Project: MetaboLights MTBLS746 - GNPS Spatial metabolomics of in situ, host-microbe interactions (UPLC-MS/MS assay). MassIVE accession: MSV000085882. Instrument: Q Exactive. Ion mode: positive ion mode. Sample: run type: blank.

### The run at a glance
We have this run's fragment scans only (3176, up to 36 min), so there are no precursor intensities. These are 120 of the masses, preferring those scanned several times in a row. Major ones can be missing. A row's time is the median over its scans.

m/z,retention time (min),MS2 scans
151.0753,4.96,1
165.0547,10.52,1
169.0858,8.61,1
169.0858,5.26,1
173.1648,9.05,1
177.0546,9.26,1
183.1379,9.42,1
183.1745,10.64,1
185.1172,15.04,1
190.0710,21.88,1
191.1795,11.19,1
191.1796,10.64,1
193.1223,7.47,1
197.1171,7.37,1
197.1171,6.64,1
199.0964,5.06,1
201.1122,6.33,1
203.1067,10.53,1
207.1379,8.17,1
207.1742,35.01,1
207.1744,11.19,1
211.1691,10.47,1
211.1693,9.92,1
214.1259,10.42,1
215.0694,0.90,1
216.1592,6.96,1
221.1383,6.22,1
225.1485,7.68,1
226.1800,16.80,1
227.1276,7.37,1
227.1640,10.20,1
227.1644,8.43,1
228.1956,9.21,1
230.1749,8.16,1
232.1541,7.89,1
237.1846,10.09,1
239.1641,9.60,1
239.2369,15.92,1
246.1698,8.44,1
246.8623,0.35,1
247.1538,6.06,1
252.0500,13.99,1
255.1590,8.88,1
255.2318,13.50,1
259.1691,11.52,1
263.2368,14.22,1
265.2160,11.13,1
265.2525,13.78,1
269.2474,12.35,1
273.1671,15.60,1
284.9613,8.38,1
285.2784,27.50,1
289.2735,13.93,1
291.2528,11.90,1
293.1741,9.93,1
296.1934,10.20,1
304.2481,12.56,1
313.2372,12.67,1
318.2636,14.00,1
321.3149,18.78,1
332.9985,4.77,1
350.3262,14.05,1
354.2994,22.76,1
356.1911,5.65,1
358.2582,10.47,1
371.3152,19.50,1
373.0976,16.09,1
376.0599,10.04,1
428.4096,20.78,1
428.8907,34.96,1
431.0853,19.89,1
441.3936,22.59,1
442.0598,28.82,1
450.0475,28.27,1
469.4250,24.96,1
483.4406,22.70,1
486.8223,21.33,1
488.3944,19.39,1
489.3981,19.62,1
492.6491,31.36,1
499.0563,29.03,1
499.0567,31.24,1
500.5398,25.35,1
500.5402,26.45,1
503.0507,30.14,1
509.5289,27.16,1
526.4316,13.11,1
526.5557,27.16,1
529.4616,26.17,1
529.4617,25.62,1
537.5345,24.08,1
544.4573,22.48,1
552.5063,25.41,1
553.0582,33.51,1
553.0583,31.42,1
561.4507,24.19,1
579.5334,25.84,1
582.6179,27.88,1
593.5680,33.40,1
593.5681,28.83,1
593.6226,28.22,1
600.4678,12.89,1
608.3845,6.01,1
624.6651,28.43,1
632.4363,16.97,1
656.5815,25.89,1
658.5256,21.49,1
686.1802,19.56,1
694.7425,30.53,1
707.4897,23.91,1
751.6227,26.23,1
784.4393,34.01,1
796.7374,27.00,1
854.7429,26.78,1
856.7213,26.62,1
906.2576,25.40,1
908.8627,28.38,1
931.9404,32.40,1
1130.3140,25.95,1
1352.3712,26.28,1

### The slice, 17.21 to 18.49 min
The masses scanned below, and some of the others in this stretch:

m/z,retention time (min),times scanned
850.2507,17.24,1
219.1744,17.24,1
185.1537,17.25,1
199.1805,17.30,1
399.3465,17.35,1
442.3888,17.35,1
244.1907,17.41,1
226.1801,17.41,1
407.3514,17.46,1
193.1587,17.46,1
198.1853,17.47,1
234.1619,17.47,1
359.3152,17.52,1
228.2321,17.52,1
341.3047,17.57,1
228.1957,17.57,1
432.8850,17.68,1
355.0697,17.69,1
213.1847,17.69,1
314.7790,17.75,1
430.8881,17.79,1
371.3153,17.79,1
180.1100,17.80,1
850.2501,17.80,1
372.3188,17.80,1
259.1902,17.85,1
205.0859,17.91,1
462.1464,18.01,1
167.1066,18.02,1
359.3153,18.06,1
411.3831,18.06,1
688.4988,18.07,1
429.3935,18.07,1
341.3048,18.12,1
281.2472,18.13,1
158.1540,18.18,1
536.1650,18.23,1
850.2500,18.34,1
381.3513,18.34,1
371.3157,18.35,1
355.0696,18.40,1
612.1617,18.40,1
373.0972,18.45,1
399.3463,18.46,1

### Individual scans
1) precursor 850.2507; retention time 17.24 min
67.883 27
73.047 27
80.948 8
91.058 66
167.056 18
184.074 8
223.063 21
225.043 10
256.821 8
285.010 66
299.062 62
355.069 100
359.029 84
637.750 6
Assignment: Reads as siloxane background ion. Estimated probability 0.95.

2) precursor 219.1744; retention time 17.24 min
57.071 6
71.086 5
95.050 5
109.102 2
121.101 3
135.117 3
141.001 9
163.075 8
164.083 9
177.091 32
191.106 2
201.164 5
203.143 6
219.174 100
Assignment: Ion formula C15H23O+; adduct and structure open.

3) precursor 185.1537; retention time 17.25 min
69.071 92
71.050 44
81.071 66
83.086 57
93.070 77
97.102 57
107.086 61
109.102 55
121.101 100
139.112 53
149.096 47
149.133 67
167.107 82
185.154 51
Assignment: C11H21O2+; most likely C11H20O2 as [M+H]+. No structure assigned. Estimated probability 0.89.
Peak formulas, by exact mass: 69.071 = C5H9+; 71.050 = C4H7O+; 81.071 = C6H9+; 83.086 = C6H11+; 93.070 = C7H9+; 97.102 = C7H13+ loss of C4H8O2; 107.086 = C8H11+; 109.102 = C8H13+ loss of C3H8O2; 121.101 = C9H13+; 139.112 = C9H15O+ loss of C2H6O; 149.133 = C11H17+ loss of 2 H2O; 185.154 = C11H21O2+ (precursor)

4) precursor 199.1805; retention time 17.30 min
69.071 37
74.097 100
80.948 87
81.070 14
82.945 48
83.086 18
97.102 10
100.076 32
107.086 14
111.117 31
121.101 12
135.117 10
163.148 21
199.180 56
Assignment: Best ion formula, uncertain: C11H23N2O+. Another ion of the same compound would help confirm this. Estimated probability 0.56.
Peak formulas, by exact mass: 69.071 = C5H9+; 74.097 = C4H12N+; 81.070 = C6H9+; 83.086 = C6H11+; 97.102 = C7H13+; 100.076 = C5H10NO+ loss of C6H13N; 107.086 = C8H11+; 111.117 = C8H15+ loss of C3H8N2O; 121.101 = C9H13+; 135.117 = C10H15+; 199.180 = C11H23N2O+ (precursor)

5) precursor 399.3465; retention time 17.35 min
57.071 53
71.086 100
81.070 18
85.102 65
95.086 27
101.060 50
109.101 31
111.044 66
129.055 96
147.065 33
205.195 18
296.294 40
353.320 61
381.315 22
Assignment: C24H47O4+; most likely C24H46O4 as [M+H]+. No structure assigned. Estimated probability 0.94. Class: Fatty Acyls.
Ranked candidates for C24H46O4 [M+H]+: bis(7-methyloctyl) hexanedioate, CC(C)CCCCCCOC(=O)CCCCC(=O)OCCCCCCC(C)C (16%); dinonyl hexanedioate, CCCCCCCCCOC(=O)CCCCC(=O)OCCCCCCCCC (3%); other (81%)
Peak formulas, by exact mass: 57.071 = C4H9+; 71.086 = C5H11+; 81.070 = C6H9+; 85.102 = C6H13+; 95.086 = C7H11+; 101.060 = C5H9O2+; 109.101 = C8H13+; 111.044 = C6H7O2+; 129.055 = C6H9O3+; 147.065 = C6H11O4+; 205.195 = C15H25+

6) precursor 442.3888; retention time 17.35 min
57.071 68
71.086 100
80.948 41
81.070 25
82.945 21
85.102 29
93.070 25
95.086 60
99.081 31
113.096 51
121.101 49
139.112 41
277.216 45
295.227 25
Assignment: C26H52NO4+; most likely C26H48O4 as [M+NH4]+. No structure assigned. Estimated probability 0.97.
Peak formulas, by exact mass: 57.071 = C4H9+; 71.086 = C5H11+; 81.070 = C6H9+; 85.102 = C6H13+; 93.070 = C7H9+; 95.086 = C7H11+; 99.081 = C6H11O+; 113.096 = C7H13O+; 121.101 = C9H13+; 139.112 = C9H15O+

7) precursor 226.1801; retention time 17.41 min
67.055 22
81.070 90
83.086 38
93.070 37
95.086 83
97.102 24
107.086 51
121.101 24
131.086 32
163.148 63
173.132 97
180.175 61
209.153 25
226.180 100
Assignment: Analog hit: Brassylic acid | O=C(O)CCCCCCCCCCCC(=O)O | [M+H-H2O]+ | delta -0.9840 | +HN -O. That gives C13H24NO2+. Probably O replaced by NH (such as acid to amide); the site is not known. The scaffold is a hypothesis.
Peak formulas, by exact mass: 81.070 = C6H9+; 83.086 = C6H11+; 93.070 = C7H9+; 95.086 = C7H11+; 97.102 = C7H13+; 107.086 = C8H11+; 121.101 = C9H13+; 131.086 = C10H11+; 163.148 = C12H19+ loss of CH5NO2; 173.132 = C13H17+ loss of 2 H2O + NH3; 180.175 = C12H22N+ loss of CH2O2; 209.153 = C13H21O2+ loss of NH3; 226.180 = C13H24NO2+ (precursor)

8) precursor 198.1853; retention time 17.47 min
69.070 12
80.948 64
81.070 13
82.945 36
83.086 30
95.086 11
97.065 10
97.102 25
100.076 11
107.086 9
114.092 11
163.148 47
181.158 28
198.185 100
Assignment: Ion formula C12H24NO+; adduct and structure open. Possibly formed in the source. Estimated probability 0.92.
Peak formulas, by exact mass: 69.070 = C5H9+; 81.070 = C6H9+; 83.086 = C6H11+; 95.086 = C7H11+; 97.065 = C6H9O+; 97.102 = C7H13+; 100.076 = C5H10NO+ loss of C7H14; 107.086 = C8H11+; 114.092 = C6H12NO+ loss of C6H12; 163.148 = C12H19+ loss of H2O + NH3; 181.158 = C12H21O+ loss of NH3; 198.185 = C12H24NO+ (precursor)

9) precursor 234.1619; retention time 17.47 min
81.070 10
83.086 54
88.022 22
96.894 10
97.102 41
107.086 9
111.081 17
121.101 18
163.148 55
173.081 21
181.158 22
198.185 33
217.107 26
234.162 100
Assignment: C12H25ClNO+; most likely C12H24ClNO as [M+H]+. No structure assigned. Estimated probability 0.73.
Ranked candidates for C12H24ClNO [M+H]+: 12-chlorododecanamide, NC(=O)CCCCCCCCCCCCl (37%); other (63%)
Peak formulas, by exact mass: 81.070 = C6H9+; 83.086 = C6H11+; 97.102 = C7H13+; 107.086 = C8H11+; 111.081 = C7H11O+; 121.101 = C9H13+; 198.185 = C12H24NO+ loss of HCl; 234.162 = C12H25ClNO+ (precursor)

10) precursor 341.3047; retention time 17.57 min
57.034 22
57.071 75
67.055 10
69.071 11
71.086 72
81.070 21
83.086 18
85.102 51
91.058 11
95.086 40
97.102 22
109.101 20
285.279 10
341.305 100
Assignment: Ion formula C21H41O3+; adduct and structure open. Estimated probability 1.00. Class: Glycerolipids.
Peak formulas, by exact mass: 57.034 = C3H5O+; 57.071 = C4H9+; 67.055 = C5H7+; 69.071 = C5H9+; 71.086 = C5H11+; 81.070 = C6H9+; 83.086 = C6H11+; 85.102 = C6H13+; 95.086 = C7H11+; 97.102 = C7H13+; 109.101 = C8H13+; 285.279 = C18H37O2+ loss of C3H4O; 341.305 = C21H41O3+ (precursor)

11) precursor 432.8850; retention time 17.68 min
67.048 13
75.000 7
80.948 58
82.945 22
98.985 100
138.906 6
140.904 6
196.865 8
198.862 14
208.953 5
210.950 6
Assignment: Reads as inorganic or metal-containing ion. Estimated probability 0.80.

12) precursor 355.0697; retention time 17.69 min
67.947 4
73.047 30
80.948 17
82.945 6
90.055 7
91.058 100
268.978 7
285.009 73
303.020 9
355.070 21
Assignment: Reads as siloxane background ion. Estimated probability 0.95.

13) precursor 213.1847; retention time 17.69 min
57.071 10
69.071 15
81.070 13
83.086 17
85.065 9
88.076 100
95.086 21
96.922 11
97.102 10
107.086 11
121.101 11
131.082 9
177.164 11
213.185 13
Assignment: C13H25O2+; most likely C13H24O2 as [M+H]+. No structure assigned.

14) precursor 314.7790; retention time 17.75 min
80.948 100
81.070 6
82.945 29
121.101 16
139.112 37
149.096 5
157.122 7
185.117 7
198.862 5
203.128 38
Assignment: Fragments with one fitting formula: 81.070 C6H9+.

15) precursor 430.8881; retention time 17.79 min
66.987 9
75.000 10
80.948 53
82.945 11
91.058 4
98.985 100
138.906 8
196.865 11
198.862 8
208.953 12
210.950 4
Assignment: Reads as inorganic or metal-containing ion. Estimated probability 0.80.

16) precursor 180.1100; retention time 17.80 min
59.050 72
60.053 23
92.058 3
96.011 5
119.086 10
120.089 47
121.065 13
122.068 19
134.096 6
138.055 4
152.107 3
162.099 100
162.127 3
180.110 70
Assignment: Ion formula C11H15O2+; adduct and structure open. What was isolated is the M+1 isotope of that ion.

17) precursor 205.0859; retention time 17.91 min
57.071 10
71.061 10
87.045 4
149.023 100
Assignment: Ion formula C12H13O3+; adduct and structure open. Estimated probability 1.00.
Peak formulas, by exact mass: 57.071 = C4H9+; 87.045 = C4H7O2+; 149.023 = C8H5O3+ loss of C4H8

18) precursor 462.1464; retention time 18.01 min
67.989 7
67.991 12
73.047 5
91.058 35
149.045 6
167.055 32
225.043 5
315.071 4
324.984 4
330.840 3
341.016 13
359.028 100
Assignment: Reads as siloxane background ion. Estimated probability 0.95.

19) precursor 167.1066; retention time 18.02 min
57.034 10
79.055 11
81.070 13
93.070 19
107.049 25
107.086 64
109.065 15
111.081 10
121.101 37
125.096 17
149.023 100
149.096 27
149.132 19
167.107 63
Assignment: C10H15O2+; most likely C10H14O2 as [M+H]+. No structure assigned. Estimated probability 0.77.
Peak formulas, by exact mass: 57.034 = C3H5O+; 79.055 = C6H7+ loss of C4H8O2; 81.070 = C6H9+ loss of C4H6O2; 93.070 = C7H9+ loss of C3H6O2; 107.049 = C7H7O+ loss of C3H8O; 107.086 = C8H11+ loss of C2H4O2; 109.065 = C7H9O+ loss of C3H6O; 111.081 = C7H11O+ loss of C3H4O; 121.101 = C9H13+ loss of CH2O2; 125.096 = C8H13O+ loss of C2H2O; 149.096 = C10H13O+ loss of H2O; 167.107 = C10H15O2+ (precursor)

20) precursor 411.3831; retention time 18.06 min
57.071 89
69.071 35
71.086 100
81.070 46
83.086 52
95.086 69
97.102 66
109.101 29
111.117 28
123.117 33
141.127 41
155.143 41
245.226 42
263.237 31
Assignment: C26H51O3+; most likely C26H50O3 as [M+H]+. No structure assigned. Estimated probability 0.78.
Peak formulas, by exact mass: 57.071 = C4H9+; 69.071 = C5H9+; 71.086 = C5H11+; 81.070 = C6H9+; 83.086 = C6H11+; 95.086 = C7H11+; 97.102 = C7H13+; 109.101 = C8H13+; 111.117 = C8H15+; 123.117 = C9H15+; 141.127 = C9H17O+; 155.143 = C10H19O+

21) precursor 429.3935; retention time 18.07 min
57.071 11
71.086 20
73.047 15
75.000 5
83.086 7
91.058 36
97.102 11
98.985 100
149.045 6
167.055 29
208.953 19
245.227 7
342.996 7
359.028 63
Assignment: Best ion formula, uncertain: C26H53O4+. Another ion of the same compound would help confirm this. Much of the strong signal is not assigned to this ion.

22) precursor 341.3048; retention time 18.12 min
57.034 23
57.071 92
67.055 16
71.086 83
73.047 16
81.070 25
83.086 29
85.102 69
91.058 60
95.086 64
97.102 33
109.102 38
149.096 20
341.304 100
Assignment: Ion formula C21H41O3+; adduct and structure open. Estimated probability 1.00. Class: Glycerolipids.
Peak formulas, by exact mass: 57.034 = C3H5O+; 57.071 = C4H9+; 67.055 = C5H7+; 71.086 = C5H11+; 81.070 = C6H9+; 83.086 = C6H11+; 85.102 = C6H13+; 95.086 = C7H11+; 97.102 = C7H13+; 109.102 = C8H13+; 149.096 = C10H13O+; 341.304 = C21H41O3+ (precursor)

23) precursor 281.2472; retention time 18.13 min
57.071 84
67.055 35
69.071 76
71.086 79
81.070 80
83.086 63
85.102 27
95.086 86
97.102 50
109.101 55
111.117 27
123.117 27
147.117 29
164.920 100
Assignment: Ion formula C18H33O2+; adduct and structure open. Estimated probability 1.00. Class: Fatty Acyls.
Peak formulas, by exact mass: 57.071 = C4H9+; 67.055 = C5H7+; 69.071 = C5H9+; 71.086 = C5H11+; 81.070 = C6H9+; 83.086 = C6H11+; 85.102 = C6H13+; 95.086 = C7H11+; 97.102 = C7H13+; 109.101 = C8H13+; 111.117 = C8H15+; 123.117 = C9H15+; 147.117 = C11H15+

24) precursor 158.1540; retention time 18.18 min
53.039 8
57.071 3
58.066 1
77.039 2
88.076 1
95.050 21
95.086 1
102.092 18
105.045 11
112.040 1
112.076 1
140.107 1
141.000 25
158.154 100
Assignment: C9H20NO+; most likely C9H19NO as [M+H]+. No structure assigned.

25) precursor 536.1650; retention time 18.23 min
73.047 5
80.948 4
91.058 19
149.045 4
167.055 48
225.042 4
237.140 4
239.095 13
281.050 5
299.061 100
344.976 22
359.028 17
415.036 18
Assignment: Reads as siloxane background ion. Estimated probability 0.95.

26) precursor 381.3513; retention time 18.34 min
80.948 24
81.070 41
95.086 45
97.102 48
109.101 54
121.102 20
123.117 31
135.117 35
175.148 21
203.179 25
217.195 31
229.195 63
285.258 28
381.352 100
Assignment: Ion formula C28H45+; adduct and structure open. Estimated probability 0.98. Class: Steroids and steroid derivatives.
Peak formulas, by exact mass: 81.070 = C6H9+; 95.086 = C7H11+; 97.102 = C7H13+; 109.101 = C8H13+; 121.102 = C9H13+; 123.117 = C9H15+; 135.117 = C10H15+; 175.148 = C13H19+; 203.179 = C15H23+; 217.195 = C16H25+; 285.258 = C21H33+ loss of C7H12; 381.352 = C28H45+ (precursor)

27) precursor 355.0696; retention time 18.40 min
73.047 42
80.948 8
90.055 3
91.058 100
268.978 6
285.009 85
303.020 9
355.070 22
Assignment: Reads as siloxane background ion. Estimated probability 0.95.

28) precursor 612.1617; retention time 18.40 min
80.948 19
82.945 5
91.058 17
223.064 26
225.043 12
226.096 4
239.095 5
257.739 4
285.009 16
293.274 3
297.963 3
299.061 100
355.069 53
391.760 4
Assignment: Reads as siloxane background ion. Estimated probability 0.95.

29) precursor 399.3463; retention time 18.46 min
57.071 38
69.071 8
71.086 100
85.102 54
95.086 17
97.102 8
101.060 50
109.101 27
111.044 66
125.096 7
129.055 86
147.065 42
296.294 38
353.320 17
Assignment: C24H47O4+; most likely C24H46O4 as [M+H]+. No structure assigned. Estimated probability 0.97. Class: Fatty Acyls.
Ranked candidates for C24H46O4 [M+H]+: bis(7-methyloctyl) hexanedioate, CC(C)CCCCCCOC(=O)CCCCC(=O)OCCCCCCC(C)C (16%); dinonyl hexanedioate, CCCCCCCCCOC(=O)CCCCC(=O)OCCCCCCCCC (3%); other (81%)
Peak formulas, by exact mass: 57.071 = C4H9+; 69.071 = C5H9+; 71.086 = C5H11+; 85.102 = C6H13+; 95.086 = C7H11+; 97.102 = C7H13+; 101.060 = C5H9O2+; 109.101 = C8H13+; 111.044 = C6H7O2+; 125.096 = C8H13O+; 129.055 = C6H9O3+; 147.065 = C6H11O4+

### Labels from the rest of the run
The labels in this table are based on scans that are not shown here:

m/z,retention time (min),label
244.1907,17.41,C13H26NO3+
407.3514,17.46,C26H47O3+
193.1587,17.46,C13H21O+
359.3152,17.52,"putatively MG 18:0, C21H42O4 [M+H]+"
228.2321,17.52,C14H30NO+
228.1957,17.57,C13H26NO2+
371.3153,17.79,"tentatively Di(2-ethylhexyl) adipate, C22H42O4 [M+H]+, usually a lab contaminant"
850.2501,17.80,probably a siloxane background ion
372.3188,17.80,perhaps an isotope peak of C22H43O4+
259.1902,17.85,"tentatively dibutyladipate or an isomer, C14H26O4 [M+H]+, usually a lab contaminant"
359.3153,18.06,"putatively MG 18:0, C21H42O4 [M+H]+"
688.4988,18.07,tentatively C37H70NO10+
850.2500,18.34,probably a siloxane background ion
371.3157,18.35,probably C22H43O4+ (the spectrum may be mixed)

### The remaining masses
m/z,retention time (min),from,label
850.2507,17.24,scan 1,probably a siloxane background ion
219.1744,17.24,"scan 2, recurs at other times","probably C15H23O+ (perhaps background, or a peak's tail)"
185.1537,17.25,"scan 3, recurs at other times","probably C11H20O2 [M+H]+ (perhaps background, or a peak's tail)"
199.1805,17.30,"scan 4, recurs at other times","tentatively C11H23N2O+ (perhaps background, or a peak's tail)"
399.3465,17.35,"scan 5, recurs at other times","probably C24H46O4 [M+H]+ (perhaps background, or a peak's tail)"
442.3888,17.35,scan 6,probably C26H48O4 [M+NH4]+
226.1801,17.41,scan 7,C13H24NO2+
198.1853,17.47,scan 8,C12H24NO+
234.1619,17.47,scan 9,probably C12H24ClNO [M+H]+
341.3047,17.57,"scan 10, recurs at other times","C21H41O3+ (perhaps background, or a peak's tail)"
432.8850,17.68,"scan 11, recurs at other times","probably an inorganic or metal-containing ion (perhaps background, or a peak's tail)"
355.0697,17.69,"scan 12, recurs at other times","probably a siloxane background ion (perhaps background, or a peak's tail)"
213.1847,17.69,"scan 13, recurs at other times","probably C13H24O2 [M+H]+ (perhaps background, or a peak's tail)"
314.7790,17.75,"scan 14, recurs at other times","no label (perhaps background, or a peak's tail)"
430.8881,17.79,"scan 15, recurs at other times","probably an inorganic or metal-containing ion (perhaps background, or a peak's tail)"
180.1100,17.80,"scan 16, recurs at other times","perhaps an isotope peak of C11H15O2+ (perhaps background, or a peak's tail)"
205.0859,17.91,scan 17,C12H13O3+
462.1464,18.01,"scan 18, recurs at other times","probably a siloxane background ion (perhaps background, or a peak's tail)"
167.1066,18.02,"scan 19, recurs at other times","probably C10H14O2 [M+H]+ (perhaps background, or a peak's tail)"
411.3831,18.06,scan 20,probably C26H50O3 [M+H]+
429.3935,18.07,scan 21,tentatively C26H53O4+ (the spectrum may be mixed)
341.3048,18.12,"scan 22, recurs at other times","C21H41O3+ (perhaps background, or a peak's tail)"
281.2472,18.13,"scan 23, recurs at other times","C18H33O2+ (perhaps background, or a peak's tail)"
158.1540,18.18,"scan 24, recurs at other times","probably C9H19NO [M+H]+ (perhaps background, or a peak's tail)"
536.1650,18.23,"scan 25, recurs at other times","probably a siloxane background ion (perhaps background, or a peak's tail)"
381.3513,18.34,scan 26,C28H45+
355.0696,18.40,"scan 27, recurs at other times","probably a siloxane background ion (perhaps background, or a peak's tail)"
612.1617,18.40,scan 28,probably a siloxane background ion
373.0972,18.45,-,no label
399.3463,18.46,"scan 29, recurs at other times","probably C24H46O4 [M+H]+ (perhaps background, or a peak's tail)"